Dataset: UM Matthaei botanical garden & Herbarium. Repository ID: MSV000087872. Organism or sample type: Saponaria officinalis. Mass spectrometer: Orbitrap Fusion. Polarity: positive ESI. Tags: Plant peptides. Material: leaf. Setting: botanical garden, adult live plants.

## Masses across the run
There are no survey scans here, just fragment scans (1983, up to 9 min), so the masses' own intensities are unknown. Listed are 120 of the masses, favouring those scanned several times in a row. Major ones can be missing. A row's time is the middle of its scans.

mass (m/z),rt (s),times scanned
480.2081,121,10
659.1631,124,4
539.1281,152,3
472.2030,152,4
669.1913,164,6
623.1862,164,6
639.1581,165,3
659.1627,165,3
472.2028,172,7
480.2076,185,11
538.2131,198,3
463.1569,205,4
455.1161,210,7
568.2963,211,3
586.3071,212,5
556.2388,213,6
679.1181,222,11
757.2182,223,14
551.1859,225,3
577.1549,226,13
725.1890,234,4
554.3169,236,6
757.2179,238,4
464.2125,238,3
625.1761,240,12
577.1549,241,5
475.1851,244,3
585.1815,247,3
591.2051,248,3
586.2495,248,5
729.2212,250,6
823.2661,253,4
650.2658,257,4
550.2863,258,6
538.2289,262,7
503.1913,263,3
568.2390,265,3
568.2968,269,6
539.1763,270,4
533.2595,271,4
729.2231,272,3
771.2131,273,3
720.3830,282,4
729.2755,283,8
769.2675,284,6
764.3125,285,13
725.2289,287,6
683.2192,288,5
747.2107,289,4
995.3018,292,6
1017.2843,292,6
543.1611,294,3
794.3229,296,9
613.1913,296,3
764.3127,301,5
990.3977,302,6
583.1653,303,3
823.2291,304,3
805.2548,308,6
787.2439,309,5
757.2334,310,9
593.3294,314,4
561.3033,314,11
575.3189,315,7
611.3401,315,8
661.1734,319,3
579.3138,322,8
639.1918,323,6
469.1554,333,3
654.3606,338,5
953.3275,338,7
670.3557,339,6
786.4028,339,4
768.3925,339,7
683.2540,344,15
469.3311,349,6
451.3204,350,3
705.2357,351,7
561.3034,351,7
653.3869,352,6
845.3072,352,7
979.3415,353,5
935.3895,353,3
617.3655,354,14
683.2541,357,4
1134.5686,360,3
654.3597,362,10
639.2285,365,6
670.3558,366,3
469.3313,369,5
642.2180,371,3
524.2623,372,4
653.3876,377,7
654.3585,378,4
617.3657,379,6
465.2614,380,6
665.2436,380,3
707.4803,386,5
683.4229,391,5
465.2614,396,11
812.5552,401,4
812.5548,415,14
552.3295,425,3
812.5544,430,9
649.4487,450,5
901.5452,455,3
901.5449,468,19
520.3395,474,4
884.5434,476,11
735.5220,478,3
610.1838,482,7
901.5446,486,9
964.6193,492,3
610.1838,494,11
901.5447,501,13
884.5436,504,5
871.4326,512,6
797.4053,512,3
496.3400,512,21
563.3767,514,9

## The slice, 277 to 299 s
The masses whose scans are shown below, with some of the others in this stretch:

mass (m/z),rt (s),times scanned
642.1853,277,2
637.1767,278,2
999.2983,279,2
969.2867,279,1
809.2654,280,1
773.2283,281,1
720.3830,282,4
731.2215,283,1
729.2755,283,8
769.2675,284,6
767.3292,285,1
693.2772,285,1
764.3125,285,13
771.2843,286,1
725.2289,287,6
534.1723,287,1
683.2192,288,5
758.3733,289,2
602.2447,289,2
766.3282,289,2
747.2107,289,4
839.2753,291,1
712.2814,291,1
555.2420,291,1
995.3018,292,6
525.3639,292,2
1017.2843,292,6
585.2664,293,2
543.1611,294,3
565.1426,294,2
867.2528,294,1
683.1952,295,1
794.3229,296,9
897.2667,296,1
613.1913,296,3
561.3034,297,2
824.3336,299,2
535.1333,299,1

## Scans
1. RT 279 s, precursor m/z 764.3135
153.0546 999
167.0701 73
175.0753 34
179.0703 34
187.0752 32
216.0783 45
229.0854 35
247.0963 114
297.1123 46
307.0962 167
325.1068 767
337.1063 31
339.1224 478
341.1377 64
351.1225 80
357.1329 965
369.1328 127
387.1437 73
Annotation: [M+NH4]+ of C37H46O16; a weak lead is COc1cc(C(O)C(CO)Oc2c(OC)cc(C3Oc4c(OC)cc(C=CCO)cc4C3COC3OC(CO)C(O)C(O)C3O)cc2OC)ccc1O or something close to it. (p = 0.50). Class: 2-arylbenzofuran flavonoids.
Fragment ions:
- m/z 153.0546 C8H9O3+
- m/z 167.0701 C9H11O3+
- m/z 247.0963 C14H15O4+
- m/z 297.1123 C18H17O4+
- m/z 307.0962 C19H15O4+
- m/z 325.1068 C19H17O5+
- m/z 339.1224 C20H19O5+
- m/z 341.1377 C20H21O5+
- m/z 351.1225 C21H19O5+
- m/z 357.1329 C20H21O6+
- m/z 369.1328 C21H21O6+
- m/z 387.1437 C21H23O7+
Ranked candidates for C37H46O16 [M+NH4]+:
- COc1cc(C(O)C(CO)Oc2c(OC)cc(C3Oc4c(OC)cc(C=CCO)cc4C3COC3OC(CO)C(O)C(O)C3O)cc2OC)ccc1O: 13%
- COc1cc(C(O)C(CO)Oc2c(OC)cc(C3Oc4c(OC)cc(C=CCO)cc4C3CO)cc2OC)ccc1OC1OC(CO)C(O)C(O)C1O (in silico): 3%
- not listed: 84%

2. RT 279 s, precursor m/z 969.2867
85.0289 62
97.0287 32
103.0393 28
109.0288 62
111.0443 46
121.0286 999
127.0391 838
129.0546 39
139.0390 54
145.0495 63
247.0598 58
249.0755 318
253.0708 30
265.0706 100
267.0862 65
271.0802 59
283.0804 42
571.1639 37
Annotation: Best ion formula, uncertain: C43H53O25+. This ion alone may not settle the call. (p = 0.77).
Fragment ions:
- m/z 85.0289 C4H5O2+
- m/z 109.0288 C6H5O2+
- m/z 111.0443 C6H7O2+
- m/z 121.0286 C7H5O2+
- m/z 139.0390 C7H7O3+
- m/z 145.0495 C6H9O4+
- m/z 247.0598 C13H11O5+
- m/z 249.0755 C13H13O5+
- m/z 265.0706 C13H13O6+
- m/z 267.0862 C13H15O6+
- m/z 283.0804 C13H15O7+

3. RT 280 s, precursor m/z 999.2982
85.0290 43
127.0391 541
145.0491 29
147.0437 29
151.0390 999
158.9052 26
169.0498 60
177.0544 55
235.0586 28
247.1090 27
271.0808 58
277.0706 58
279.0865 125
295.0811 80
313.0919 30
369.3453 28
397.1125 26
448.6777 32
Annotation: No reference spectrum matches. Formula: undetermined. Low-mass fragments fit 169.0498 C8H9O4+.

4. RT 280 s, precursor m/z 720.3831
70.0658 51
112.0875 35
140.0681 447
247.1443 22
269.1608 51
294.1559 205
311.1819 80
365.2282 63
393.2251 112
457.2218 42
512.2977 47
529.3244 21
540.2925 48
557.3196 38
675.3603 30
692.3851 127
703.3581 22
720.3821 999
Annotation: Best ion formula, uncertain: C36H50N9O7+. (p = 0.51).
Fragment ions:
- m/z 70.0658 C4H8N+
- m/z 112.0875 C5H10N3+
- m/z 247.1443 C14H19N2O2+
- m/z 269.1608 C12H21N4O3+
- m/z 294.1559 C13H20N5O3+
- m/z 365.2282 C16H33N2O7+
- m/z 393.2251 C18H29N6O4+
- m/z 457.2218 C26H33O7+
- m/z 512.2977 C26H38N7O4+
- m/z 529.3244 C26H41N8O4+
- m/z 540.2925 C27H38N7O5+
- m/z 557.3196 C27H41N8O5+
- m/z 675.3603 C35H47N8O6+ loss of CH3NO
- m/z 703.3581 C36H47N8O7+ loss of NH3
- m/z 720.3821 precursor

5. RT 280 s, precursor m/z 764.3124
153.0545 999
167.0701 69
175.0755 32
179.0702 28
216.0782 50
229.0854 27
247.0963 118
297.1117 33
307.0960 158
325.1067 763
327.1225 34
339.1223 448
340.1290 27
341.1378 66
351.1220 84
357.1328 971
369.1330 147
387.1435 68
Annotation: [M+NH4]+ of C37H46O16; a weak lead is COc1cc(C(O)C(CO)Oc2c(OC)cc(C3Oc4c(OC)cc(C=CCO)cc4C3COC3OC(CO)C(O)C(O)C3O)cc2OC)ccc1O or something close to it. (p = 0.50).
Fragment ions:
- m/z 153.0545 C8H9O3+
- m/z 167.0701 C9H11O3+
- m/z 247.0963 C14H15O4+
- m/z 307.0960 C19H15O4+
- m/z 325.1067 C19H17O5+
- m/z 339.1223 C20H19O5+
- m/z 341.1378 C20H21O5+
- m/z 351.1220 C21H19O5+
- m/z 357.1328 C20H21O6+
- m/z 369.1330 C21H21O6+
- m/z 387.1435 C21H23O7+
Ranked candidates for C37H46O16 [M+NH4]+:
- COc1cc(C(O)C(CO)Oc2c(OC)cc(C3Oc4c(OC)cc(C=CCO)cc4C3COC3OC(CO)C(O)C(O)C3O)cc2OC)ccc1O: 13%
- COc1cc(C(O)C(CO)Oc2c(OC)cc(C3Oc4c(OC)cc(C=CCO)cc4C3CO)cc2OC)ccc1OC1OC(CO)C(O)C(O)C1O (in silico): 3%
- not listed: 84%

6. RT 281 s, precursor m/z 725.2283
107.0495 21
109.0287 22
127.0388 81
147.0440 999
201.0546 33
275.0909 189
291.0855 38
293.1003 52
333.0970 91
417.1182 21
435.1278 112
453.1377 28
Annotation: C33H41O18+; most likely C33H40O18 as [M+H]+. No structure assigned. (p = 0.86).
Fragment ions:
- m/z 147.0440 C9H7O2+
- m/z 275.0909 C15H15O5+
- m/z 333.0970 C17H17O7+
- m/z 435.1278 C21H23O10+

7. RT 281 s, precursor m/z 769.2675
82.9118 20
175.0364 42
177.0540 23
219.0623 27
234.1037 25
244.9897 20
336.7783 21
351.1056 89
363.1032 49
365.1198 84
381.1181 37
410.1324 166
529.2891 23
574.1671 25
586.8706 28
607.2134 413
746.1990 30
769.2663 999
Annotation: Elutes with scan 1, and the two masses fit one molecule, C37H46O16, as [M+NH4]+ there and [M+Na]+ here. So this ion is probably C37H46NaO16+.
Fragment ions:
- m/z 175.0364 C8H8NaO3+
- m/z 177.0540 C10H9O3+
- m/z 219.0623 C10H12NaO4+
- m/z 244.9897 C6H6NaO9+
- m/z 351.1056 C15H20NaO8+
- m/z 365.1198 C16H22NaO8+
- m/z 381.1181 C18H21O9+
- m/z 410.1324 C21H23NaO7+•
- m/z 607.2134 C31H36NaO11+
- m/z 769.2663 precursor
Ranked candidates for C37H46O16 [M+Na]+:
- COc1cc(C2OCC3C(c4cc(OC)c(OC(CO)C(O)c5ccc(OC6OC(CO)C(O)C(O)C6O)c(OC)c5)c(OC)c4)OCC23)ccc1O (in silico): 14%
- COc1cc(C2OC(c3cc(OC)c(OC(CO)C(O)c4ccc(OC5OC(CO)C(O)C(O)C5O)c(OC)c4)c(OC)c3)C3COCC23)ccc1O: 4%
- not listed: 82%

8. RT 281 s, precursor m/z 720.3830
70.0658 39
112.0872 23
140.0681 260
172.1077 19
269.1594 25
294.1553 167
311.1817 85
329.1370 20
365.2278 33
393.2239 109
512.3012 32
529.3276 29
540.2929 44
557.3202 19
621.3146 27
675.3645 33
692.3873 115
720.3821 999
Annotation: Best ion formula, uncertain: C36H50N9O7+. (p = 0.51).
Fragment ions:
- m/z 70.0658 C4H8N+
- m/z 112.0872 C5H10N3+
- m/z 172.1077 C7H14N3O2+
- m/z 269.1594 C11H25O7+
- m/z 365.2278 C16H33N2O7+
- m/z 393.2239 C18H29N6O4+
- m/z 540.2929 C27H38N7O5+
- m/z 557.3202 C27H41N8O5+
- m/z 621.3146 C31H41N8O6+ loss of C5H9NO
- m/z 692.3873 C35H50N9O6+ loss of CO
- m/z 720.3821 precursor

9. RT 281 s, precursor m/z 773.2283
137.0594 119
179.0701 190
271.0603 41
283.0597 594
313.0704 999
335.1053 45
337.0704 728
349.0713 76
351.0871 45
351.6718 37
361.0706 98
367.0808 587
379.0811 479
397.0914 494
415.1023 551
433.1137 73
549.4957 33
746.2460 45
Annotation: C37H41O18+; most likely C37H40O18 as [M+H]+. No structure assigned. (p = 0.95). Class: Flavonoids.
Fragment ions:
- m/z 137.0594 C8H9O2+
- m/z 179.0701 C10H11O3+
- m/z 271.0603 C15H11O5+
- m/z 283.0597 C16H11O5+
- m/z 313.0704 C17H13O6+
- m/z 337.0704 C19H13O6+
- m/z 349.0713 C20H13O6+
- m/z 351.0871 C20H15O6+
- m/z 361.0706 C21H13O6+
- m/z 367.0808 C20H15O7+
- m/z 379.0811 C21H15O7+
- m/z 397.0914 C21H17O8+
- m/z 415.1023 C21H19O9+
- m/z 433.1137 C21H21O10+

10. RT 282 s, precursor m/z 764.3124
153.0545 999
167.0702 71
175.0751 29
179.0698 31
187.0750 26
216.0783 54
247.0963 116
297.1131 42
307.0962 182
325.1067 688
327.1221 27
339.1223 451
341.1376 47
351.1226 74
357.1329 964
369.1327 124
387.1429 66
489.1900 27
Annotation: [M+NH4]+ of C37H46O16; a weak lead is COc1cc(C(O)C(CO)Oc2c(OC)cc(C3Oc4c(OC)cc(C=CCO)cc4C3COC3OC(CO)C(O)C(O)C3O)cc2OC)ccc1O or something close to it. (p = 0.50). Class: 2-arylbenzofuran flavonoids.
Fragment ions:
- m/z 153.0545 C8H9O3+
- m/z 167.0702 C9H11O3+
- m/z 247.0963 C14H15O4+
- m/z 297.1131 C18H17O4+
- m/z 307.0962 C19H15O4+
- m/z 325.1067 C19H17O5+
- m/z 339.1223 C20H19O5+
- m/z 341.1376 C20H21O5+
- m/z 351.1226 C21H19O5+
- m/z 357.1329 C20H21O6+
- m/z 369.1327 C21H21O6+
- m/z 387.1429 C21H23O7+
Ranked candidates for C37H46O16 [M+NH4]+:
- COc1cc(C(O)C(CO)Oc2c(OC)cc(C3Oc4c(OC)cc(C=CCO)cc4C3COC3OC(CO)C(O)C(O)C3O)cc2OC)ccc1O: 13%
- COc1cc(C(O)C(CO)Oc2c(OC)cc(C3Oc4c(OC)cc(C=CCO)cc4C3CO)cc2OC)ccc1OC1OC(CO)C(O)C(O)C1O (in silico): 3%
- not listed: 84%

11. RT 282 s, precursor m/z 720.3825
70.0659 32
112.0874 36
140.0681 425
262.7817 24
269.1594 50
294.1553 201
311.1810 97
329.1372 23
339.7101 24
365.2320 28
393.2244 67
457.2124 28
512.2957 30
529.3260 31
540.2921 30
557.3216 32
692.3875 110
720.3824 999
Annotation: Best ion formula, uncertain: C36H50N9O7+. (p = 0.51).
Fragment ions:
- m/z 70.0659 C4H8N+
- m/z 112.0874 C5H10N3+
- m/z 269.1594 C11H25O7+
- m/z 311.1810 C12H27N2O7+
- m/z 365.2320 C21H33O5+
- m/z 393.2244 C18H29N6O4+
- m/z 457.2124 C28H29N2O4+
- m/z 540.2921 C27H38N7O5+
- m/z 557.3216 C31H45N2O7+
- m/z 692.3875 C35H50N9O6+ loss of CO
- m/z 720.3824 precursor

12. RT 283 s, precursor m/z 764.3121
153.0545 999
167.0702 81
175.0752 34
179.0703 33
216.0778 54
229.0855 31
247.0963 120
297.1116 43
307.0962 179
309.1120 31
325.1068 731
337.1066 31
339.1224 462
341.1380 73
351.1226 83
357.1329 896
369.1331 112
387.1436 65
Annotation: [M+NH4]+ of C37H46O16; a weak lead is COc1cc(C(O)C(CO)Oc2c(OC)cc(C3Oc4c(OC)cc(C=CCO)cc4C3COC3OC(CO)C(O)C(O)C3O)cc2OC)ccc1O or something close to it. (p = 0.50). Class: 2-arylbenzofuran flavonoids.
Fragment ions:
- m/z 153.0545 C8H9O3+
- m/z 167.0702 C9H11O3+
- m/z 247.0963 C14H15O4+
- m/z 297.1116 C18H17O4+
- m/z 307.0962 C19H15O4+
- m/z 325.1068 C19H17O5+
- m/z 339.1224 C20H19O5+
- m/z 341.1380 C20H21O5+
- m/z 351.1226 C21H19O5+
- m/z 357.1329 C20H21O6+
- m/z 369.1331 C21H21O6+
- m/z 387.1436 C21H23O7+
Ranked candidates for C37H46O16 [M+NH4]+:
- COc1cc(C(O)C(CO)Oc2c(OC)cc(C3Oc4c(OC)cc(C=CCO)cc4C3COC3OC(CO)C(O)C(O)C3O)cc2OC)ccc1O: 13%
- COc1cc(C(O)C(CO)Oc2c(OC)cc(C3Oc4c(OC)cc(C=CCO)cc4C3CO)cc2OC)ccc1OC1OC(CO)C(O)C(O)C1O (in silico): 3%
- not listed: 84%

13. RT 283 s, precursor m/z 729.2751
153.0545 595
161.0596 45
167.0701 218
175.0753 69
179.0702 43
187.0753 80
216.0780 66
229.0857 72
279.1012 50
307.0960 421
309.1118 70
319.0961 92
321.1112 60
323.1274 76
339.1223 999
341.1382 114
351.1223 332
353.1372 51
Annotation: Comes out with scan 1, and the two masses fit one molecule, C37H46O16, as [M+NH4]+ there and [M+H-H2O]+ here. The ion is then C37H45O15+.
Fragment ions:
- m/z 153.0545 C8H9O3+
- m/z 161.0596 C10H9O2+
- m/z 167.0701 C9H11O3+
- m/z 175.0753 C11H11O2+
- m/z 179.0702 C10H11O3+
- m/z 187.0753 C12H11O2+
- m/z 229.0857 C14H13O3+
- m/z 279.1012 C18H15O3+
- m/z 307.0960 C19H15O4+
- m/z 309.1118 C19H17O4+
- m/z 319.0961 C20H15O4+
- m/z 321.1112 C20H17O4+
- m/z 323.1274 C20H19O4+
- m/z 339.1223 C20H19O5+
- m/z 341.1382 C20H21O5+
- m/z 351.1223 C21H19O5+

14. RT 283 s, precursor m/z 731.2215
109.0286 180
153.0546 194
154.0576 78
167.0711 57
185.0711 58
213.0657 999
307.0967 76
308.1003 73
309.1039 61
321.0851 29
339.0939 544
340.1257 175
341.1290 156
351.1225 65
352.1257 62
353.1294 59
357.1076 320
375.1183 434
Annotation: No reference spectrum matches. Formula: undetermined. Low-mass fragments fit 153.0546 C8H9O3+, 109.0286 C6H5O2+.

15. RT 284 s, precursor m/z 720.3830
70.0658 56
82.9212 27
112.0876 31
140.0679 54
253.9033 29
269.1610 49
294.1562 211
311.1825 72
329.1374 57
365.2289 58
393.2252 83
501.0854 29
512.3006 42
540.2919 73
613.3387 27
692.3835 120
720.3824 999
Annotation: Best ion formula, uncertain: C36H50N9O7+. (p = 0.51).
Fragment ions:
- m/z 70.0658 C4H8N+
- m/z 112.0876 C5H10N3+
- m/z 269.1610 C12H21N4O3+
- m/z 294.1562 C13H20N5O3+
- m/z 311.1825 C13H23N6O3+
- m/z 393.2252 C18H29N6O4+
- m/z 540.2919 C27H38N7O5+
- m/z 613.3387 C34H43N7O4+•
- m/z 720.3824 precursor

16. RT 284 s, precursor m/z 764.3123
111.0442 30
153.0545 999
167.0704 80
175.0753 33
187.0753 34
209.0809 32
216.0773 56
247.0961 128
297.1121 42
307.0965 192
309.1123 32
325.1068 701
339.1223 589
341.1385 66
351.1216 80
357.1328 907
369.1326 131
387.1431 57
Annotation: [M+NH4]+ of C37H46O16; a weak lead is COc1cc(C(O)C(CO)Oc2c(OC)cc(C3Oc4c(OC)cc(C=CCO)cc4C3COC3OC(CO)C(O)C(O)C3O)cc2OC)ccc1O or something close to it. (p = 0.50). Class: 2-arylbenzofuran flavonoids.
Fragment ions:
- m/z 153.0545 C8H9O3+
- m/z 167.0704 C9H11O3+
- m/z 247.0961 C14H15O4+
- m/z 297.1121 C18H17O4+
- m/z 307.0965 C19H15O4+
- m/z 325.1068 C19H17O5+
- m/z 339.1223 C20H19O5+
- m/z 341.1385 C20H21O5+
- m/z 351.1216 C21H19O5+
- m/z 357.1328 C20H21O6+
- m/z 369.1326 C21H21O6+
- m/z 387.1431 C21H23O7+
Ranked candidates for C37H46O16 [M+NH4]+:
- COc1cc(C(O)C(CO)Oc2c(OC)cc(C3Oc4c(OC)cc(C=CCO)cc4C3COC3OC(CO)C(O)C(O)C3O)cc2OC)ccc1O: 13%
- COc1cc(C(O)C(CO)Oc2c(OC)cc(C3Oc4c(OC)cc(C=CCO)cc4C3CO)cc2OC)ccc1OC1OC(CO)C(O)C(O)C1O (in silico): 3%
- not listed: 84%

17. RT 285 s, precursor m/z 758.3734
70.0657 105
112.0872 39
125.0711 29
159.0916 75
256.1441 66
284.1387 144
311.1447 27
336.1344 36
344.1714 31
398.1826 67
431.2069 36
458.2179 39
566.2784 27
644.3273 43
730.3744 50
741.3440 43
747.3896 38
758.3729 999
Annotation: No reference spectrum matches. Formula: undetermined. Low-mass fragments fit 159.0916 C10H11N2+, 125.0711 C6H9N2O+, 112.0872 C5H10N3+. Possible markers: 159.0916 (tryptophan immonium).

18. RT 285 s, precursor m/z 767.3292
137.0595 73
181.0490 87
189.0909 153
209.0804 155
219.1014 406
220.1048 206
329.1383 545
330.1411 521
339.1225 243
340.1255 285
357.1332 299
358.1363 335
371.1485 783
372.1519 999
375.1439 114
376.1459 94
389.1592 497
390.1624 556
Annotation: Best ion formula, uncertain: C37H52NO16+. What was isolated is the M+1 isotope of that ion. (p = 0.59)

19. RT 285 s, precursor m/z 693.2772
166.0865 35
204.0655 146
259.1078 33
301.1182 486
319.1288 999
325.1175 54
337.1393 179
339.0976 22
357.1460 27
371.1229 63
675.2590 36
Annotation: C35H41N4O11+; most likely C35H40N4O11 as [M+H]+. No structure assigned. (p = 0.74). Class: Tetrapyrroles and derivatives.
Fragment ions:
- m/z 204.0655 C11H10NO3+
- m/z 301.1182 C16H17N2O4+
- m/z 319.1288 C16H19N2O5+
- m/z 325.1175 C18H17N2O4+
- m/z 337.1393 C16H21N2O6+
- m/z 371.1229 C19H19N2O6+
Ranked candidates for C35H40N4O11 [M+H]+:
- COC(=O)C1C(=O)c2c([nH]c(Cc3[nH]c(C=O)c(C)c3CCO)c2C)C1c1[nH]c(C=C2NC(=O)C(C(O)CO)=C2CO)c(C)c1CCC(=O)O (in silico): 11%
- not listed: 89%

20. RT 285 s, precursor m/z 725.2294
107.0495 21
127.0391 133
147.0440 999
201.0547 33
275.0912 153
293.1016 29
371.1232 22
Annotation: Composition C33H41O18+; not identified further. (p = 0.99).
Fragment ions:
- m/z 147.0440 C9H7O2+
- m/z 275.0912 C15H15O5+

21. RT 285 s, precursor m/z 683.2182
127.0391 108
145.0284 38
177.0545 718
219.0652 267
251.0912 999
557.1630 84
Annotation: C31H39O17+; most likely C31H38O17 as [M+H]+. No structure assigned. This scan alone may not settle the call. (p = 0.83).
Fragment ions:
- m/z 177.0545 C10H9O3+
- m/z 219.0652 C12H11O4+
- m/z 251.0912 C13H15O5+

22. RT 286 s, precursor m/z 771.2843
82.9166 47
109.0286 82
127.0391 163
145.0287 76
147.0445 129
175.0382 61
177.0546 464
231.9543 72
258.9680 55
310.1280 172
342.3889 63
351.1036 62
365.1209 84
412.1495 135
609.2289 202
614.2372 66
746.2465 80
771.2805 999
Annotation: Best ion formula, uncertain: C37H48NaO16+. This scan alone may not settle the call. (p = 0.71).
Fragment ions:
- m/z 109.0286 C6H5O2+
- m/z 145.0287 C9H5O2+
- m/z 147.0445 C9H7O2+
- m/z 175.0382 C10H7O3+
- m/z 177.0546 C10H9O3+
- m/z 365.1209 C16H22NaO8+
- m/z 412.1495 C21H25NaO7+•
- m/z 609.2289 C31H38NaO11+
- m/z 614.2372 C32H38O12+•
- m/z 771.2805 precursor

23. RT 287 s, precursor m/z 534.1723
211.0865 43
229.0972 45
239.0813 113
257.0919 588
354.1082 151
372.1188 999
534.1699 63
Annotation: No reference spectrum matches. Formula candidates: C24H28N3O11+, score 0.45. Neutral losses: C6H10O5 to 372.1188, C6H12O6 to 354.1082.

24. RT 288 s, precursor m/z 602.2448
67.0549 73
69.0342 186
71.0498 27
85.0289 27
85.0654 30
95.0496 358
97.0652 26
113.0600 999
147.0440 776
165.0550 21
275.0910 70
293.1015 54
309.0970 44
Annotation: C27H40NO14+; most likely C27H36O14 as [M+NH4]+. No structure assigned. (p = 0.95).
Fragment ions:
- m/z 67.0549 C5H7+
- m/z 69.0342 C4H5O+
- m/z 95.0496 C6H7O+
- m/z 113.0600 C6H9O2+
- m/z 147.0440 C9H7O2+
- m/z 275.0910 C15H15O5+
- m/z 293.1015 C15H17O6+
- m/z 309.0970 C15H17O7+

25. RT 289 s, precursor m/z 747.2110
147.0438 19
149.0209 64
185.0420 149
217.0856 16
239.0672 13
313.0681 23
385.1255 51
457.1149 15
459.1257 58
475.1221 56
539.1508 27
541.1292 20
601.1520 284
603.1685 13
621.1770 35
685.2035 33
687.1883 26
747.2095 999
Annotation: Elutes with scan 6, and together they fit one molecule, C33H40O18, as [M+H]+ there and [M+Na]+ here. The ion is then C33H40NaO18+.
Fragment ions:
- m/z 147.0438 C9H7O2+
- m/z 149.0209 C6H6NaO3+
- m/z 185.0420 C6H10NaO5+
- m/z 217.0856 C13H13O3+
- m/z 239.0672 C13H12NaO3+
- m/z 313.0681 C15H14NaO6+
- m/z 385.1255 C19H22NaO7+
- m/z 459.1257 C21H24NaO10+
- m/z 539.1508 C26H28NaO11+
- m/z 601.1520 C27H30NaO14+
- m/z 603.1685 C27H32NaO14+
- m/z 687.1883 C31H36NaO16+ loss of C2H4O2
- m/z 747.2095 precursor

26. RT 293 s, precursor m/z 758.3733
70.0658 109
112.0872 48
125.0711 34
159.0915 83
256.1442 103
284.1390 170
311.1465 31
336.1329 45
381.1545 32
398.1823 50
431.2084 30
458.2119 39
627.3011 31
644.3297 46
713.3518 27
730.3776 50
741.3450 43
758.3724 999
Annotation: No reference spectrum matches. Formula: undetermined. Neutral losses: CO to 730.3776, CH3NO to 713.3518. Low-mass fragments fit 159.0915 C10H11N2+, 125.0711 C6H9N2O+, 112.0872 C5H10N3+. Possible markers: 159.0915 (tryptophan immonium).

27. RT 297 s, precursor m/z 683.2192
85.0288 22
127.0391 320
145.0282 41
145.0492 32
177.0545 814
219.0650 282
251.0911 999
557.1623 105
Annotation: Best ion formula, uncertain: C31H39O17+. This ion alone may not settle the call. (p = 0.70).
Fragment ions:
- m/z 145.0282 C9H5O2+
- m/z 177.0545 C10H9O3+
- m/z 219.0650 C12H11O4+
- m/z 251.0911 C13H15O5+

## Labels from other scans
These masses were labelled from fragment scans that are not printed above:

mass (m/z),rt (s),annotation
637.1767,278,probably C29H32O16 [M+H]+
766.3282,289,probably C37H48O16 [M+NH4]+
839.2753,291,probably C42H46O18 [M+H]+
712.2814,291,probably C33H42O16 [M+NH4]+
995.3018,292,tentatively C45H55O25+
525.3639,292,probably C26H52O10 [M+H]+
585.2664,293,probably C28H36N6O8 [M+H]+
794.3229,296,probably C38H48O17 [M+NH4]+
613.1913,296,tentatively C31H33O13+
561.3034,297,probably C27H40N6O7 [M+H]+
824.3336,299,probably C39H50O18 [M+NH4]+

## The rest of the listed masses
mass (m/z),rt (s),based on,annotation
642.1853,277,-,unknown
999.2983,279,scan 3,unknown
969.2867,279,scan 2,tentatively C43H53O25+
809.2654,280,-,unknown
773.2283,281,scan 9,probably C37H40O18 [M+H]+
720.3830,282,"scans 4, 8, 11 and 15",tentatively C36H50N9O7+
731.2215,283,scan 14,unknown
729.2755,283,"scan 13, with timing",probably [M+H-H2O]+ of the molecule that gives 764.3125 (C37H46O16)
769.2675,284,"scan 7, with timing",probably [M+Na]+ of the molecule that gives 764.3125 (C37H46O16)
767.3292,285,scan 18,perhaps an isotope peak of C37H52NO16+
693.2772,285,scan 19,probably C35H40N4O11 [M+H]+
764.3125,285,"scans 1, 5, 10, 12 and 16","tentatively COc1cc(C(O)C(CO)Oc2c(OC)cc(C3Oc4c(OC)cc(C=CCO)cc4C3COC3OC(CO)C(O)C(O)C3O)cc2OC)ccc1O or an isomer, C37H46O16 [M+NH4]+"
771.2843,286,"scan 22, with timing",probably [M+Na]+ of the molecule that gives 766.3282 (C37H48O16)
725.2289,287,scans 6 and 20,probably C33H40O18 [M+H]+
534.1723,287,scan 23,unknown
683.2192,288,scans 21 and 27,probably C31H38O17 [M+H]+
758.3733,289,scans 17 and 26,unknown
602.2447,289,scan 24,probably C27H36O14 [M+NH4]+
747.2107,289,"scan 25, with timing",probably [M+Na]+ of the molecule that gives 725.2289 (C33H40O18)
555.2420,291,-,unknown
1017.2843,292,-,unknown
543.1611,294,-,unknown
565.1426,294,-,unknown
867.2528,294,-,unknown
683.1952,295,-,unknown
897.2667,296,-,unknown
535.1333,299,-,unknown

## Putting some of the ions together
- At 285 s, 3 masses probably come from one molecule, tentatively COc1cc(C(O)C(CO)Oc2c(OC)cc(C3Oc4c(OC)cc(C=CCO)cc4C3COC3OC(CO)C(O)C(O)C3O)cc2OC)ccc1O or an isomer (C37H46O16): 764.3125 [M+NH4]+, 769.2675 [M+Na]+ and 729.2755 [M+H-H2O]+.
- At 287 s, 2 masses probably come from one molecule, C33H40O18: 725.2289 [M+H]+ and 747.2107 [M+Na]+.
- At 289 s, 2 masses probably come from one molecule, C37H48O16: 766.3282 [M+NH4]+ and 771.2843 [M+Na]+.